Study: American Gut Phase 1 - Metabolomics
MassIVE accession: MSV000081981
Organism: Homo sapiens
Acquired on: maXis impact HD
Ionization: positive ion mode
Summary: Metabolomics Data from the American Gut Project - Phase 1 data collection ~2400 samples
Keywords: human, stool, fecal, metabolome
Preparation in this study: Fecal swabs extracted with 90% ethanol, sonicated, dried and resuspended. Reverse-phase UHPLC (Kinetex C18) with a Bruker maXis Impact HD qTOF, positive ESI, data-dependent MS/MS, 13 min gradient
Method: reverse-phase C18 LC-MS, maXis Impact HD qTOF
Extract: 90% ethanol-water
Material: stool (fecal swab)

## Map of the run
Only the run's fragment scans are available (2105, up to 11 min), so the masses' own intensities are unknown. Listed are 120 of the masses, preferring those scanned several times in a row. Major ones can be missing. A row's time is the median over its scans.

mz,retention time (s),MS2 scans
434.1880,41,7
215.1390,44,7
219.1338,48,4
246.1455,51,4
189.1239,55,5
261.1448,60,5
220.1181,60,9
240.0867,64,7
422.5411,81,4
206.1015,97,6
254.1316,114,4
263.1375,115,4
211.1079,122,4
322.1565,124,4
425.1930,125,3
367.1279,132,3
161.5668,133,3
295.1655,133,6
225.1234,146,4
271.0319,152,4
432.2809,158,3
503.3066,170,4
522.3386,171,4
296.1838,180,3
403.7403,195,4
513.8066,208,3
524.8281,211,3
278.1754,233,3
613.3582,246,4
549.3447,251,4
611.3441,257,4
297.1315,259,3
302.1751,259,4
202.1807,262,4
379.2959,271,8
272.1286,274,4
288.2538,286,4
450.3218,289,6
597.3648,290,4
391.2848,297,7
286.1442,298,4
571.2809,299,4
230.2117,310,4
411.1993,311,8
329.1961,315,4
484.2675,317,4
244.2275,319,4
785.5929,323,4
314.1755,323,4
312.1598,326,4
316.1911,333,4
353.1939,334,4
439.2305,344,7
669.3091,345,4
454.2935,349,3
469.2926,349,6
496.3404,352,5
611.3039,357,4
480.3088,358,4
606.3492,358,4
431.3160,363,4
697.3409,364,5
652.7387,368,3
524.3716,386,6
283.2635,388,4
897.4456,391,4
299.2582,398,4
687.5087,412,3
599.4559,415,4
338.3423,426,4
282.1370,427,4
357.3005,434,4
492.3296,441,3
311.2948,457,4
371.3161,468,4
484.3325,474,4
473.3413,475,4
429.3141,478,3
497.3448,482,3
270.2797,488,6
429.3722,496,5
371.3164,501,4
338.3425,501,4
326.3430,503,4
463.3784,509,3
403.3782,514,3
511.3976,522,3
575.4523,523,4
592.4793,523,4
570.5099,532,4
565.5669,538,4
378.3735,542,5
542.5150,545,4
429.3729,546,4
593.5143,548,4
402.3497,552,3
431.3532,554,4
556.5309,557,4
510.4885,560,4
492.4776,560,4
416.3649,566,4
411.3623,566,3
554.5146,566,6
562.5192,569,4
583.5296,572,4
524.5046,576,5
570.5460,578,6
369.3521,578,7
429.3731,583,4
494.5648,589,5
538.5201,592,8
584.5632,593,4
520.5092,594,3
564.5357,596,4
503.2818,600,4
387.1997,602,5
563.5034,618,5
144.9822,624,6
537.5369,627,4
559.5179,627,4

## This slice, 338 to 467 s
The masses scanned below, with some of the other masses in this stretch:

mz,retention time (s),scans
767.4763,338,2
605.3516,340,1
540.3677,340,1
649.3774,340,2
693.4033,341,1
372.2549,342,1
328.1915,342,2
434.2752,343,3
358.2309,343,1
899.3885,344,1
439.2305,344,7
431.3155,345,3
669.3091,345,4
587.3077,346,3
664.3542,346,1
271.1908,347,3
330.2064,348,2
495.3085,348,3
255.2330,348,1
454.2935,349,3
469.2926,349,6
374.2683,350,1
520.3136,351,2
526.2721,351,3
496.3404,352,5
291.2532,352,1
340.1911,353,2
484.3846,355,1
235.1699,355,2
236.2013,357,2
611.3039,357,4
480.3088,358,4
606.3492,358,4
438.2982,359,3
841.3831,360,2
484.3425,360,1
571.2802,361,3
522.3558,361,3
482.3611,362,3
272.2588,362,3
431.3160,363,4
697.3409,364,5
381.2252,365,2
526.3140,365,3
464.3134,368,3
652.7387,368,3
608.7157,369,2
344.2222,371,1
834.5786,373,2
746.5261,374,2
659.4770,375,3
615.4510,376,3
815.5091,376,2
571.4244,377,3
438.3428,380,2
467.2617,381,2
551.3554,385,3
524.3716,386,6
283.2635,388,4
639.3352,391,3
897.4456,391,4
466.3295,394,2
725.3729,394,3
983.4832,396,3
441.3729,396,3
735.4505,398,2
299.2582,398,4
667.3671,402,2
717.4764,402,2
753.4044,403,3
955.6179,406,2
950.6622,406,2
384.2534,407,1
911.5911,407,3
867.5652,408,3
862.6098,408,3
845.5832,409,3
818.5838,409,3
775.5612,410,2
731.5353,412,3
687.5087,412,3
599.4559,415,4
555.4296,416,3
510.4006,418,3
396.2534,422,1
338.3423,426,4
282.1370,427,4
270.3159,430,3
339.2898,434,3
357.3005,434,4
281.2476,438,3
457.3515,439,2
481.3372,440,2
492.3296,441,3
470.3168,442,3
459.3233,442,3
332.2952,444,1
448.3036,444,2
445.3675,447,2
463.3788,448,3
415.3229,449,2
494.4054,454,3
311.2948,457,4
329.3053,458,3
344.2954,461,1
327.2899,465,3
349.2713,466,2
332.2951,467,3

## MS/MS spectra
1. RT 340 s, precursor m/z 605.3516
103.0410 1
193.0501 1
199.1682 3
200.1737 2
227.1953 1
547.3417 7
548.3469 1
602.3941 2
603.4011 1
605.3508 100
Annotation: Composition C28H54NaO12+; not identified further. A better scan would help confirm this.

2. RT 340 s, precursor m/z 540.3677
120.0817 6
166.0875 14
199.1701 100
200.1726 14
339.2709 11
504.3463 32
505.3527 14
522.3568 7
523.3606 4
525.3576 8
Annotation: Likely formula C33H49NO5 ([M+H]+, ion C33H50NO5+).
Peak assignments:
- 120.0817 = C8H10N+
- 166.0875 = C9H12NO2+
- 199.1701 = C12H23O2+
- 504.3463 = C33H46NO3+
- 522.3568 = C33H48NO4+
Ranked candidates for C33H49NO5 [M+H]+:
- Phe-DCA, CC(CCC(=O)NC(Cc1ccccc1)C(=O)O)C1CCC2C3CCC4CC(O)CCC4(C)C3CC(O)C12C: 0.15
- something else: 0.85

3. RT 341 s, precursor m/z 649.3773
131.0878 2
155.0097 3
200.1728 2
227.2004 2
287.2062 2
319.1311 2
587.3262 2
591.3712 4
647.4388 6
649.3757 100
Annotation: Best ion formula, uncertain: C30H58NaO13+. A better scan would help confirm this.

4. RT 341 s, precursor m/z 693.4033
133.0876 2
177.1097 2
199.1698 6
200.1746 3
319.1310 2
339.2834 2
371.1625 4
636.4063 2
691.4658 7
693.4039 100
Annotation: Best ion formula, uncertain: C32H62NaO14+. Another ion of the same compound would help confirm this.

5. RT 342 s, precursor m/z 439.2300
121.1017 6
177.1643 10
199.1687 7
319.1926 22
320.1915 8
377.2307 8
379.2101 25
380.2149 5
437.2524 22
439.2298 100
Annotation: Best ion formula, uncertain: C21H36NaO8+. A better scan would help confirm this.

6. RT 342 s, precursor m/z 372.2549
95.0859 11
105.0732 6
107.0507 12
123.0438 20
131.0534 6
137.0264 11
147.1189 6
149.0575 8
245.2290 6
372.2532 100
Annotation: Best ion formula, uncertain: C23H34NO3+. A better scan would help confirm this.

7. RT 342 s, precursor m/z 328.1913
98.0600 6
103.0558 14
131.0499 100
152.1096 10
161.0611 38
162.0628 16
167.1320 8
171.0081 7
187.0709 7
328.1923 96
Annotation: Composition C20H26NO3+; not identified further. A better scan would help confirm this.
Peak assignments:
- 98.0600 = C5H8NO+
- 131.0499 = C9H7O+
- 328.1923 = C20H26NO3+ precursor

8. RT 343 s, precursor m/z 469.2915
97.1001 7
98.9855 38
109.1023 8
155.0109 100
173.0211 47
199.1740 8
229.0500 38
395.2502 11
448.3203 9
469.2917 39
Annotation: Probably LPG O-16:1, C22H45O8P, as [M+H]+.
Peak assignments:
- 109.1023 = C8H13+
- 155.0109 = C3H8O5P+
- 173.0211 = C3H10O6P+
- 469.2917 = C22H46O8P+ precursor

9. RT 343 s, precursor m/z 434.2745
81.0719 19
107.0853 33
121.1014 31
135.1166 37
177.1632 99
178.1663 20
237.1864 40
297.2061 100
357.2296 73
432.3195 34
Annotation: Composition C21H40NO8+; not identified further. A better scan would help confirm this.
Peak assignments:
- 107.0853 = C8H11+
- 121.1014 = C9H13+
- 135.1166 = C10H15+
- 177.1632 = C13H21+
- 237.1864 = C15H25O2+
- 297.2061 = C17H29O4+

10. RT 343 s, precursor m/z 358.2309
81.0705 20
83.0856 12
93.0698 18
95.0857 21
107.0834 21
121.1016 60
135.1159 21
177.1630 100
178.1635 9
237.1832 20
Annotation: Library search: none. Formula: undetermined. By mass alone: 121.1016 C9H13+, 95.0857 C7H11+, 93.0698 C7H9+, 83.0856 C6H11+, 81.0705 C6H9+.

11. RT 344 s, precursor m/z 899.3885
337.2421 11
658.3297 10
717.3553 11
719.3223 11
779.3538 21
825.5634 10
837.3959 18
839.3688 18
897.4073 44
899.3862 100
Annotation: Best ion formula, uncertain: C41H64NaO20+. A better scan would help confirm this.

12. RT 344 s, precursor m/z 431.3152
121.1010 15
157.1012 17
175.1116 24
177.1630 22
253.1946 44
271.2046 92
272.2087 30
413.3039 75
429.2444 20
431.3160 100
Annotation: Best ion formula, uncertain: C27H43O4+. A better scan would help confirm this.

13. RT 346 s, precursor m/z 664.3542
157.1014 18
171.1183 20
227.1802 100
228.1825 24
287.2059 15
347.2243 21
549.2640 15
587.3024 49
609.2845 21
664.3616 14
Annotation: Best ion formula, uncertain: C31H54NO14+. Another ion of the same compound would help confirm this.

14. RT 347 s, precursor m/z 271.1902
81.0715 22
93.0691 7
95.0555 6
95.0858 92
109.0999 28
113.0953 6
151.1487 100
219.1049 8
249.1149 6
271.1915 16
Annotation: Best ion formula, uncertain: C15H27O4+. A better scan would help confirm this.
Peak assignments:
- 93.0691 = C7H9+
- 95.0858 = C7H11+
- 113.0953 = C7H13O+
- 151.1487 = C11H19+
- 271.1915 = C15H27O4+ precursor

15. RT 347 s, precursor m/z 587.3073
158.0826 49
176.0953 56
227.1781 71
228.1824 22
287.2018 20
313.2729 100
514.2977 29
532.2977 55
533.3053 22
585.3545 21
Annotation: Best ion formula, uncertain: C29H47O12+. A better scan would help confirm this.

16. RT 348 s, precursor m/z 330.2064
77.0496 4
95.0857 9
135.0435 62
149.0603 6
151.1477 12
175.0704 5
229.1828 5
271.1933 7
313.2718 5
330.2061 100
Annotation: Composition C20H28NO3+; not identified further.
Peak assignments:
- 95.0857 = C7H11+
- 135.0435 = C8H7O2+
- 149.0603 = C9H9O2+
- 151.1477 = C11H19+
- 271.1933 = C18H25NO+•
- 330.2061 = C20H28NO3+ precursor

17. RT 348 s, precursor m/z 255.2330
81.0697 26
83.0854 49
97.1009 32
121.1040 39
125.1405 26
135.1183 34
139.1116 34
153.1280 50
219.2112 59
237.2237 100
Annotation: Composition C16H31O2+; not identified further.
Peak assignments:
- 81.0697 = C6H9+
- 83.0854 = C6H11+
- 97.1009 = C7H13+
- 139.1116 = C9H15O+
- 153.1280 = C10H17O+
- 219.2112 = C16H27+

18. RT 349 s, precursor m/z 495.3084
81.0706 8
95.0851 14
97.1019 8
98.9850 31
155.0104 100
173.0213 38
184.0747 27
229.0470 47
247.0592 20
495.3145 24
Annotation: A weak lead: LPG O-18:2, C24H47O8P, [M+H]+.
Peak assignments:
- 81.0706 = C6H9+
- 95.0851 = C7H11+
- 97.1019 = C7H13+
- 98.9850 = H4O4P+
- 155.0104 = C3H8O5P+
- 173.0213 = C3H10O6P+
- 229.0470 = C6H14O7P+
- 247.0592 = C6H16O8P+
- 495.3145 = C24H48O8P+ precursor

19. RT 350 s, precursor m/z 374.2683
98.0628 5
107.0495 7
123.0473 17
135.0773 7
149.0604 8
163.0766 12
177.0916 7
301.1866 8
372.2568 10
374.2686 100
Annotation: Best ion formula, uncertain: C23H36NO3+. A better scan would help confirm this.

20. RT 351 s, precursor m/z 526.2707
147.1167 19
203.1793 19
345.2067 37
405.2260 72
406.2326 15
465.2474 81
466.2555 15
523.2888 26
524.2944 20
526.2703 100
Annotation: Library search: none. Formula: undetermined. By mass alone: 147.1167 C11H15+.

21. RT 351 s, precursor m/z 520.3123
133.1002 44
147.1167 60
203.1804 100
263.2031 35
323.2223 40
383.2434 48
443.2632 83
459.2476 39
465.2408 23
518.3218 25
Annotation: Composition C25H46NO10+; not identified further. A better scan would help confirm this.
Peak assignments:
- 147.1167 = C11H15+
- 203.1804 = C15H23+
- 323.2223 = C19H31O4+
- 383.2434 = C21H35O6+
- 443.2632 = C23H39O8+
- 459.2476 = C22H37NO9+•

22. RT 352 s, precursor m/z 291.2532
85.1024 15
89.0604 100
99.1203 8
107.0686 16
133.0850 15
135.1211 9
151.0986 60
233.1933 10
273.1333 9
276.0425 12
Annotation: Composition C16H35O4+; not identified further. A better scan would help confirm this.

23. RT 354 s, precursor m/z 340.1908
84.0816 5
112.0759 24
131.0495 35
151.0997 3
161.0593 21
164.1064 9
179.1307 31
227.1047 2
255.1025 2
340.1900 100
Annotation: Composition C21H26NO3+; not identified further.
Peak assignments:
- 84.0816 = C5H10N+
- 112.0759 = C6H10NO+
- 131.0495 = C9H7O+
- 161.0593 = C10H9O2+
- 164.1064 = C10H14NO+
- 179.1307 = C11H17NO+•
- 255.1025 = C16H15O3+
- 340.1900 = C21H26NO3+ precursor

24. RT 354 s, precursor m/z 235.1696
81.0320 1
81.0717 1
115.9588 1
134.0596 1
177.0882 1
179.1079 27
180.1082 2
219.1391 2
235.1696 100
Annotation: Likely 3,5-Ditert-butyl-4-hydroxybenzaldehyde, CC(C)(C)c1cc(C=O)cc(C(C)(C)C)c1O (C15H22O2, [M+H]+). A better scan would help confirm this.
Peak assignments:
- 179.1079 = C11H15O2+ from *c1cc(C=O)cc(C(C)(C)C)c1O
- 219.1391 = C14H19O2+
- 235.1696 = C15H23O2+ precursor
Ranked candidates for C15H22O2 [M+H]+:
- 3,5-Ditert-butyl-4-hydroxybenzaldehyde, CC(C)(C)c1cc(C=O)cc(C(C)(C)C)c1O: 0.74
- 3,5-Di-tert-butylsalicylaldehyde, CC(C)(C)c1cc(C=O)c(O)c(C(C)(C)C)c1: 0.11
- something else: 0.15

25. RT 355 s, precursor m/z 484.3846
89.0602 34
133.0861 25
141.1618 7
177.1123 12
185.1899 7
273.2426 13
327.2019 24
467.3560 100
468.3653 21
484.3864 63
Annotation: Best ion formula, uncertain: C24H54NO8+. A better scan would help confirm this.

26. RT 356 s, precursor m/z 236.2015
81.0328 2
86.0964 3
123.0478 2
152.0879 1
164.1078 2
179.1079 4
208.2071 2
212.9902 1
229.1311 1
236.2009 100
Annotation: Best ion formula, uncertain: C15H26NO+.

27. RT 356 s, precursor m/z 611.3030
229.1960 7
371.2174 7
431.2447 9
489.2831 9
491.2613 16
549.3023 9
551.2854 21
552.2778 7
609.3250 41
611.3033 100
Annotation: Best ion formula, uncertain: C29H48NaO12+. A better scan would help confirm this.

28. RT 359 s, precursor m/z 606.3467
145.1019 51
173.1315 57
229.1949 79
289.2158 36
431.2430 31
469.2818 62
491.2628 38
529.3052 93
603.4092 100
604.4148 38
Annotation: Best ion formula, uncertain: C29H52NO12+. A better scan would help confirm this.

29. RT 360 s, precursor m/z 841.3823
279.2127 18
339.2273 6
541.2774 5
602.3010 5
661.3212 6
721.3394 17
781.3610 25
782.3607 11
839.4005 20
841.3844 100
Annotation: Best ion formula, uncertain: C39H62NaO18+. Another ion of the same compound would help confirm this.

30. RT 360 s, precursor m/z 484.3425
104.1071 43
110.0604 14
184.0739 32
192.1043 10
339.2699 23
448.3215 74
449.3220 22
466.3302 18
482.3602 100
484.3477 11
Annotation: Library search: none. Formula: undetermined. Losses from the precursor: 2 H2O to 448.3215. By mass alone: 110.0604 C6H8NO+, 104.1071 C5H14NO+. Commonly read as 104.1071 (choline), though other structures fit.

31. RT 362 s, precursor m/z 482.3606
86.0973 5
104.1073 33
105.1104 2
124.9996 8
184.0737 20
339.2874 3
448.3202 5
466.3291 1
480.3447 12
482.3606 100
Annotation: Probably LPC O-16:0, C24H52NO6P, as [M+H]+.
Peak assignments:
- 86.0973 = C5H12N+
- 104.1073 = C5H14NO+
- 124.9996 = C2H6O4P+
- 184.0737 = C5H15NO4P+
- 448.3202 = C23H47NO5P+
- 466.3291 = C23H49NO6P+
- 482.3606 = C24H53NO6P+ precursor

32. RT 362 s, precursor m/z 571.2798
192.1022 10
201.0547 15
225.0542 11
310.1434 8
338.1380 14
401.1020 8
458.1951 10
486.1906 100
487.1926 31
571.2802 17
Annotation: [M+H]+ of C34H38N2O6; a weak lead is O=C(C1C=CC(c2ccc3c(c2)OCO3)C(C=Cc2ccc3c(c2)OCO3)C1C(=O)N1CCCCC1)N1CCCCC1 or something close to it.
Peak assignments:
- 192.1022 = C11H14NO2+
- 201.0547 = C12H9O3+
- 225.0542 = C14H9O3+
- 310.1434 = C19H20NO3+
- 338.1380 = C20H20NO4+
- 401.1020 = C24H17O6+
- 458.1951 = C28H28NO5+
- 486.1906 = C29H28NO6+
- 571.2802 = C34H39N2O6+ precursor
Ranked candidates for C34H38N2O6 [M+H]+:
- O=C(C1C=CC(c2ccc3c(c2)OCO3)C(C=Cc2ccc3c(c2)OCO3)C1C(=O)N1CCCCC1)N1CCCCC1: 0.29
- O=C(C1C=CC(c2ccc3c(c2)OCO3)C(C(=O)N2CCCCC2)C1C=Cc1ccc2c(c1)OCO2)N1CCCCC1: 0.13
- Pipercyclobutanamide A(rel), O=C(C=CC1C(C=Cc2ccc3c(c2)OCO3)C(C(=O)N2CCCCC2)C1c1ccc2c(c1)OCO2)N1CCCCC1: 0.05
- O=C(C=CC1C(c2ccc3c(c2)OCO3)C=CC(C(=O)N2CCCCC2)C1c1ccc2c(c1)OCO2)N1CCCCC1: 0.05
- O=C(C1C(C=Cc2ccc3c(c2)OCO3)C(C=Cc2ccc3c(c2)OCO3)C1C(=O)N1CCCCC1)N1CCCCC1: 0.03
- something else: 0.45

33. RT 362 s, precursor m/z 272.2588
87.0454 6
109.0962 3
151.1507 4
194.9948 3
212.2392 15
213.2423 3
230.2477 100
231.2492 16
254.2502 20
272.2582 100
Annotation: Best ion formula, uncertain: C16H34NO2+. A better scan would help confirm this.
Peak assignments:
- 230.2477 = C14H32NO+
- 272.2582 = C16H34NO2+ precursor

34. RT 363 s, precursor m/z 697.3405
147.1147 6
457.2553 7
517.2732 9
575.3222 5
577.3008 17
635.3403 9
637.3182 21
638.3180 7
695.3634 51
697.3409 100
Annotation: Best ion formula, uncertain: C33H54NaO14+. A better scan would help confirm this.

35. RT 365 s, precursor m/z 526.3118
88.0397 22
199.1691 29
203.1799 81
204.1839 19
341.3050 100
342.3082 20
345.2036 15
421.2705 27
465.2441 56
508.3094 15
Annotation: Probably LPS 18:0, C24H48NO9P, as [M+H]+.
Peak assignments:
- 88.0397 = C3H6NO2+
- 199.1691 = C12H23O2+
- 203.1799 = C15H23+
- 341.3050 = C21H41O3+
- 345.2036 = C14H34O7P+
- 421.2705 = C21H42O6P+

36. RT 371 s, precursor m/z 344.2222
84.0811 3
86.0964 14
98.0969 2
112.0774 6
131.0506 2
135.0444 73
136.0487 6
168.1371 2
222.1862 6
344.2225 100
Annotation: Level 2: Piperolein B | C21H29NO3 | [M+H]+ | O=C(CCCCCCC=Cc1ccc2c(c1)OCO2)N1CCCCC1.
Peak assignments:
- 84.0811 = C5H10N+ tetrahydropyridinium (piperidine type)
- 86.0964 = C5H12N+ from *N1CCCCC1
- 98.0969 = C6H12N+
- 135.0444 = C8H7O2+
- 222.1862 = C14H24NO+ from *C=CCCCCCCC(=O)N1CCCCC1
- 344.2225 = C21H30NO3+ precursor

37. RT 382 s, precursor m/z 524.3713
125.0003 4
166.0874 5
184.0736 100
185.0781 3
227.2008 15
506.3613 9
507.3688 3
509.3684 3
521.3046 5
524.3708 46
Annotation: Composition C26H55NO7P+; not identified further.
Peak assignments:
- 125.0003 = C2H6O4P+
- 166.0874 = C9H12NO2+
- 184.0736 = C5H15NO4P+
- 227.2008 = C14H27O2+
- 506.3613 = C26H53NO6P+
- 524.3708 = C26H55NO7P+ precursor

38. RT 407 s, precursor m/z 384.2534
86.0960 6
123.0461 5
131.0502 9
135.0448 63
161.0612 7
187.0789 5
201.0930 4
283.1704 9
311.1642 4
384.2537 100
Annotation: [M+H]+ of C24H33NO3; a weak lead is guineensine, CC(C)CNC(=O)C=CC=CCCCCCCC=Cc1ccc2c(c1)OCO2 or something close to it.
Peak assignments:
- 86.0960 = C5H12N+
- 131.0502 = C9H7O+
- 135.0448 = C8H7O2+
- 283.1704 = C19H23O2+
- 311.1642 = C20H23O3+
- 384.2537 = C24H34NO3+ precursor

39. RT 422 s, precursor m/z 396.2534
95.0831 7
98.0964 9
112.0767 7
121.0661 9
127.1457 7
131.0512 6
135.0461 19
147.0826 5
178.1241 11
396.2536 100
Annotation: Best ion formula, uncertain: C25H34NO3+. A better scan would help confirm this.

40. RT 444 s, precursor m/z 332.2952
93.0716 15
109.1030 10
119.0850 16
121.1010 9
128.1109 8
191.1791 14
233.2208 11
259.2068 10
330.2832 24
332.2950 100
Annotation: Best ion formula, uncertain: C22H38NO+.

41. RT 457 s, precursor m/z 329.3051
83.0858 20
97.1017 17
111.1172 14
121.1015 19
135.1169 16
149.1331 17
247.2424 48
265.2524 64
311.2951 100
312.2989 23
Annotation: Likely formula C20H40O3 ([M+H]+, ion C20H41O3+). Class: Fatty Acyls.
Peak assignments:
- 83.0858 = C6H11+
- 97.1017 = C7H13+
- 111.1172 = C8H15+
- 121.1015 = C9H13+
- 135.1169 = C10H15+
- 149.1331 = C11H17+
- 247.2424 = C18H31+
- 265.2524 = C18H33O+
- 311.2951 = C20H39O2+
Ranked candidates for C20H40O3 [M+H]+:
- ethyl 12-hydroxyoctadecanoate, CCCCCCC(O)CCCCCCCCCCC(=O)OCC: 0.09
- ethyl 10-hydroxyoctadecanoate, CCCCCCCCC(O)CCCCCCCCC(=O)OCC: 0.07
- ethyl 9-hydroxyoctadecanoate, CCCCCCCCCC(O)CCCCCCCC(=O)OCC: 0.06
- something else: 0.78

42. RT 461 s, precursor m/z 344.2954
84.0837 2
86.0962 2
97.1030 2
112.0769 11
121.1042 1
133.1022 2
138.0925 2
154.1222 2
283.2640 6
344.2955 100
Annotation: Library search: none. Formula: undetermined. By mass alone: 86.0962 C5H12N+.

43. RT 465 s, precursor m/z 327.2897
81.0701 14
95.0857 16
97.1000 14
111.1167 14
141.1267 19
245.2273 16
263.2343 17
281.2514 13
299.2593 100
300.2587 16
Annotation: Likely formula C20H38O3 ([M+H]+, ion C20H39O3+).
Peak assignments:
- 81.0701 = C6H9+
- 95.0857 = C7H11+
- 111.1167 = C8H15+
- 141.1267 = C9H17O+
- 245.2273 = C18H29+
- 299.2593 = C18H35O3+
Ranked candidates for C20H38O3 [M+H]+:
- ethyl 10-oxooctadecanoate, CCCCCCCCC(=O)CCCCCCCCC(=O)OCC: 0.25
- something else: 0.75

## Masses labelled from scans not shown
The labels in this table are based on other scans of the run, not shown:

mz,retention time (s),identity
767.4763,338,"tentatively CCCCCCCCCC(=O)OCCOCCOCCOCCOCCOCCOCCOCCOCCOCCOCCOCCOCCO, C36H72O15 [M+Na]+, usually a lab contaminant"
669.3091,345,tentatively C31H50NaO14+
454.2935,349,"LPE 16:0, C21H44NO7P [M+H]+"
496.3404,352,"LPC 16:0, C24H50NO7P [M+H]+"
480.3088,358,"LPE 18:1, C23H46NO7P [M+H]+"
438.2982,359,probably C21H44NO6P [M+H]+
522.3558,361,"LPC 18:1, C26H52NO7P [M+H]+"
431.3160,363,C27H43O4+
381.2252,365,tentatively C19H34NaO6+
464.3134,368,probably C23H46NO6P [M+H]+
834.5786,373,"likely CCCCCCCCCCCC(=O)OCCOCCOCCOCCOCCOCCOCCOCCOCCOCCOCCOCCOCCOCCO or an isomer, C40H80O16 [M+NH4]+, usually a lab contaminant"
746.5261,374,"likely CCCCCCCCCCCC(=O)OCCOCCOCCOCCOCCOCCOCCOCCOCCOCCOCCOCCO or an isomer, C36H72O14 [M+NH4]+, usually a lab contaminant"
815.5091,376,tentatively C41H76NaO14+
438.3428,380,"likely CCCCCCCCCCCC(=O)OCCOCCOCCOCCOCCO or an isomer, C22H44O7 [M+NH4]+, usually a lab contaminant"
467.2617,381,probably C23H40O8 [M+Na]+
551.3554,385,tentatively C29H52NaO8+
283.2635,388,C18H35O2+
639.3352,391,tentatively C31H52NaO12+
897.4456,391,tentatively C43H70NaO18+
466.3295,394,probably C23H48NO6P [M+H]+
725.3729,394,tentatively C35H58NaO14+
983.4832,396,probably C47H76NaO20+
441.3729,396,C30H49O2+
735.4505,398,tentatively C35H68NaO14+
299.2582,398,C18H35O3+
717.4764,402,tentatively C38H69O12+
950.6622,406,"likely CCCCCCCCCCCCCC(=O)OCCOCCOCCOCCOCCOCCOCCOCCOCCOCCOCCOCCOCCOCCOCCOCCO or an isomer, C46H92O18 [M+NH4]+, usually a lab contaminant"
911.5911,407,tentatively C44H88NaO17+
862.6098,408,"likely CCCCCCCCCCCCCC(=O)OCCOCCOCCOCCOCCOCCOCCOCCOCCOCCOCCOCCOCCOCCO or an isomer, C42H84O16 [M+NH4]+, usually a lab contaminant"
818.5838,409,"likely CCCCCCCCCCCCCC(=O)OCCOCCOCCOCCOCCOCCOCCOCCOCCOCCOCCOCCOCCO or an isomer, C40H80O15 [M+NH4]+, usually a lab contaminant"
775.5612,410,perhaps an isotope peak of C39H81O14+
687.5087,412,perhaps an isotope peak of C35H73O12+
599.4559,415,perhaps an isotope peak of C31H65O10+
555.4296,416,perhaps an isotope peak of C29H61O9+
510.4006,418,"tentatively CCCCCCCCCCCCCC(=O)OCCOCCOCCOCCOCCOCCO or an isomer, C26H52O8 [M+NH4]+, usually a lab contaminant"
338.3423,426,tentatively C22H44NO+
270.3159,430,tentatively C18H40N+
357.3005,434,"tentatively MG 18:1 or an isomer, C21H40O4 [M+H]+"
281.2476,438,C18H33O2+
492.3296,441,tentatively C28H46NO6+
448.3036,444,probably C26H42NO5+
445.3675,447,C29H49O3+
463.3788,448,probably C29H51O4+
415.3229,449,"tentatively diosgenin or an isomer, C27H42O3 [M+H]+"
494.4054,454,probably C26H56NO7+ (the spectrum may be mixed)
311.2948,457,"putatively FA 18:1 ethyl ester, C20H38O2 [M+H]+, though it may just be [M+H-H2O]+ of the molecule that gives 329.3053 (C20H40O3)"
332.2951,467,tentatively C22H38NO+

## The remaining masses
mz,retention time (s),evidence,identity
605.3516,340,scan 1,probably C28H54NaO12+
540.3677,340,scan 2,probably C33H49NO5 [M+H]+
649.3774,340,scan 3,tentatively C30H58NaO13+
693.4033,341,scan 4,tentatively C32H62NaO14+
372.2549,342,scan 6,tentatively C23H34NO3+
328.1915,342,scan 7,probably C20H26NO3+
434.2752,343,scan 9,probably C21H40NO8+
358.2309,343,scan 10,not assigned
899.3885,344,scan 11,tentatively C41H64NaO20+
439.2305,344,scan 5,tentatively C21H36NaO8+
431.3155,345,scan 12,tentatively C27H43O4+
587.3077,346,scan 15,tentatively C29H47O12+
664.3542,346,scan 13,tentatively C31H54NO14+
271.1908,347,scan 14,tentatively C15H27O4+
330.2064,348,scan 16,C20H28NO3+
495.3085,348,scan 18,"tentatively LPG O-18:2, C24H47O8P [M+H]+"
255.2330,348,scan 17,C16H31O2+
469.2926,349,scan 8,"likely LPG O-16:1, C22H45O8P [M+H]+"
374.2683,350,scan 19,tentatively C23H36NO3+
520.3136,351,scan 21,probably C25H46NO10+
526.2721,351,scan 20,not assigned
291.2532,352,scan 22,probably C16H35O4+
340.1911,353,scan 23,C21H26NO3+
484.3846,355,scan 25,tentatively C24H54NO8+
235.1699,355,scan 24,"likely 3,5-Ditert-butyl-4-hydroxybenzaldehyde, C15H22O2 [M+H]+, usually a lab contaminant"
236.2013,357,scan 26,tentatively C15H26NO+
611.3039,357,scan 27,tentatively C29H48NaO12+
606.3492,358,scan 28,tentatively C29H52NO12+
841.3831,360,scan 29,tentatively C39H62NaO18+
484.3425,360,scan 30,not assigned
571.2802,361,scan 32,"tentatively O=C(C1C=CC(c2ccc3c(c2)OCO3)C(C=Cc2ccc3c(c2)OCO3)C1C(=O)N1CCCCC1)N1CCCCC1 or an isomer, C34H38N2O6 [M+H]+"
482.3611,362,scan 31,"likely LPC O-16:0, C24H52NO6P [M+H]+"
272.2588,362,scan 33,tentatively C16H34NO2+
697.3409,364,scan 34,tentatively C33H54NaO14+
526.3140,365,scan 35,"likely LPS 18:0, C24H48NO9P [M+H]+"
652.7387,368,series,"likely a PEG-type polymer or detergent, one of a series with steps of C2H4O"
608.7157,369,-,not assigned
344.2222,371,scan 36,"putatively Piperolein B, C21H29NO3 [M+H]+"
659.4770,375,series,"likely a PEG-type polymer or detergent, one of a series with steps of C2H4O"
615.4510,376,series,"likely a PEG-type polymer or detergent, one of a series with steps of C2H4O"
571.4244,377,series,"likely a PEG-type polymer or detergent, one of a series with steps of C2H4O"
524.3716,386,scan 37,C26H55NO7P+
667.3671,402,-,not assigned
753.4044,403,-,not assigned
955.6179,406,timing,"probably [M+Na]+ of the molecule that gives 950.6622 (C46H92O18), usually a lab contaminant"
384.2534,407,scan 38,"tentatively guineensine or an isomer, C24H33NO3 [M+H]+"
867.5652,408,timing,"probably [M+Na]+ of the molecule that gives 862.6098 (C42H84O16), usually a lab contaminant"
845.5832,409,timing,"probably [M+H]+ of the molecule that gives 862.6098 (C42H84O16), usually a lab contaminant"
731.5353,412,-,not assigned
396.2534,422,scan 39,tentatively C25H34NO3+
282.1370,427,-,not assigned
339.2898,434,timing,probably [M+H-H2O]+ of the molecule that gives 357.3005 (tentatively MG 18:1 or an isomer)
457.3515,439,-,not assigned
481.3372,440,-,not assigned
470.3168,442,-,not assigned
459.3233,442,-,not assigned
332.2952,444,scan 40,tentatively C22H38NO+
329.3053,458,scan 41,probably C20H40O3 [M+H]+
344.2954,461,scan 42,not assigned
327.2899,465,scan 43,probably C20H38O3 [M+H]+
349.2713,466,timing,probably [M+Na]+ of the molecule that gives 327.2899 (C20H38O3)

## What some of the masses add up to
- At 406 s, 2 masses probably come from one molecule, likely CCCCCCCCCCCCCC(=O)OCCOCCOCCOCCOCCOCCOCCOCCOCCOCCOCCOCCOCCOCCOCCOCCO or an isomer (C46H92O18), usually a lab contaminant: 950.6622 [M+NH4]+ and 955.6179 [M+Na]+.
- At 408 s, 3 masses probably come from one molecule, likely CCCCCCCCCCCCCC(=O)OCCOCCOCCOCCOCCOCCOCCOCCOCCOCCOCCOCCOCCOCCO or an isomer (C42H84O16), usually a lab contaminant: 862.6098 [M+NH4]+, 845.5832 [M+H]+ and 867.5652 [M+Na]+.
- At 434 s, 2 masses probably come from one molecule, tentatively MG 18:1 or an isomer (C21H40O4): 357.3005 [M+H]+ and 339.2898 [M+H-H2O]+.
- At 465 s, 2 masses probably come from one molecule, C20H38O3: 327.2899 [M+H]+ and 349.2713 [M+Na]+.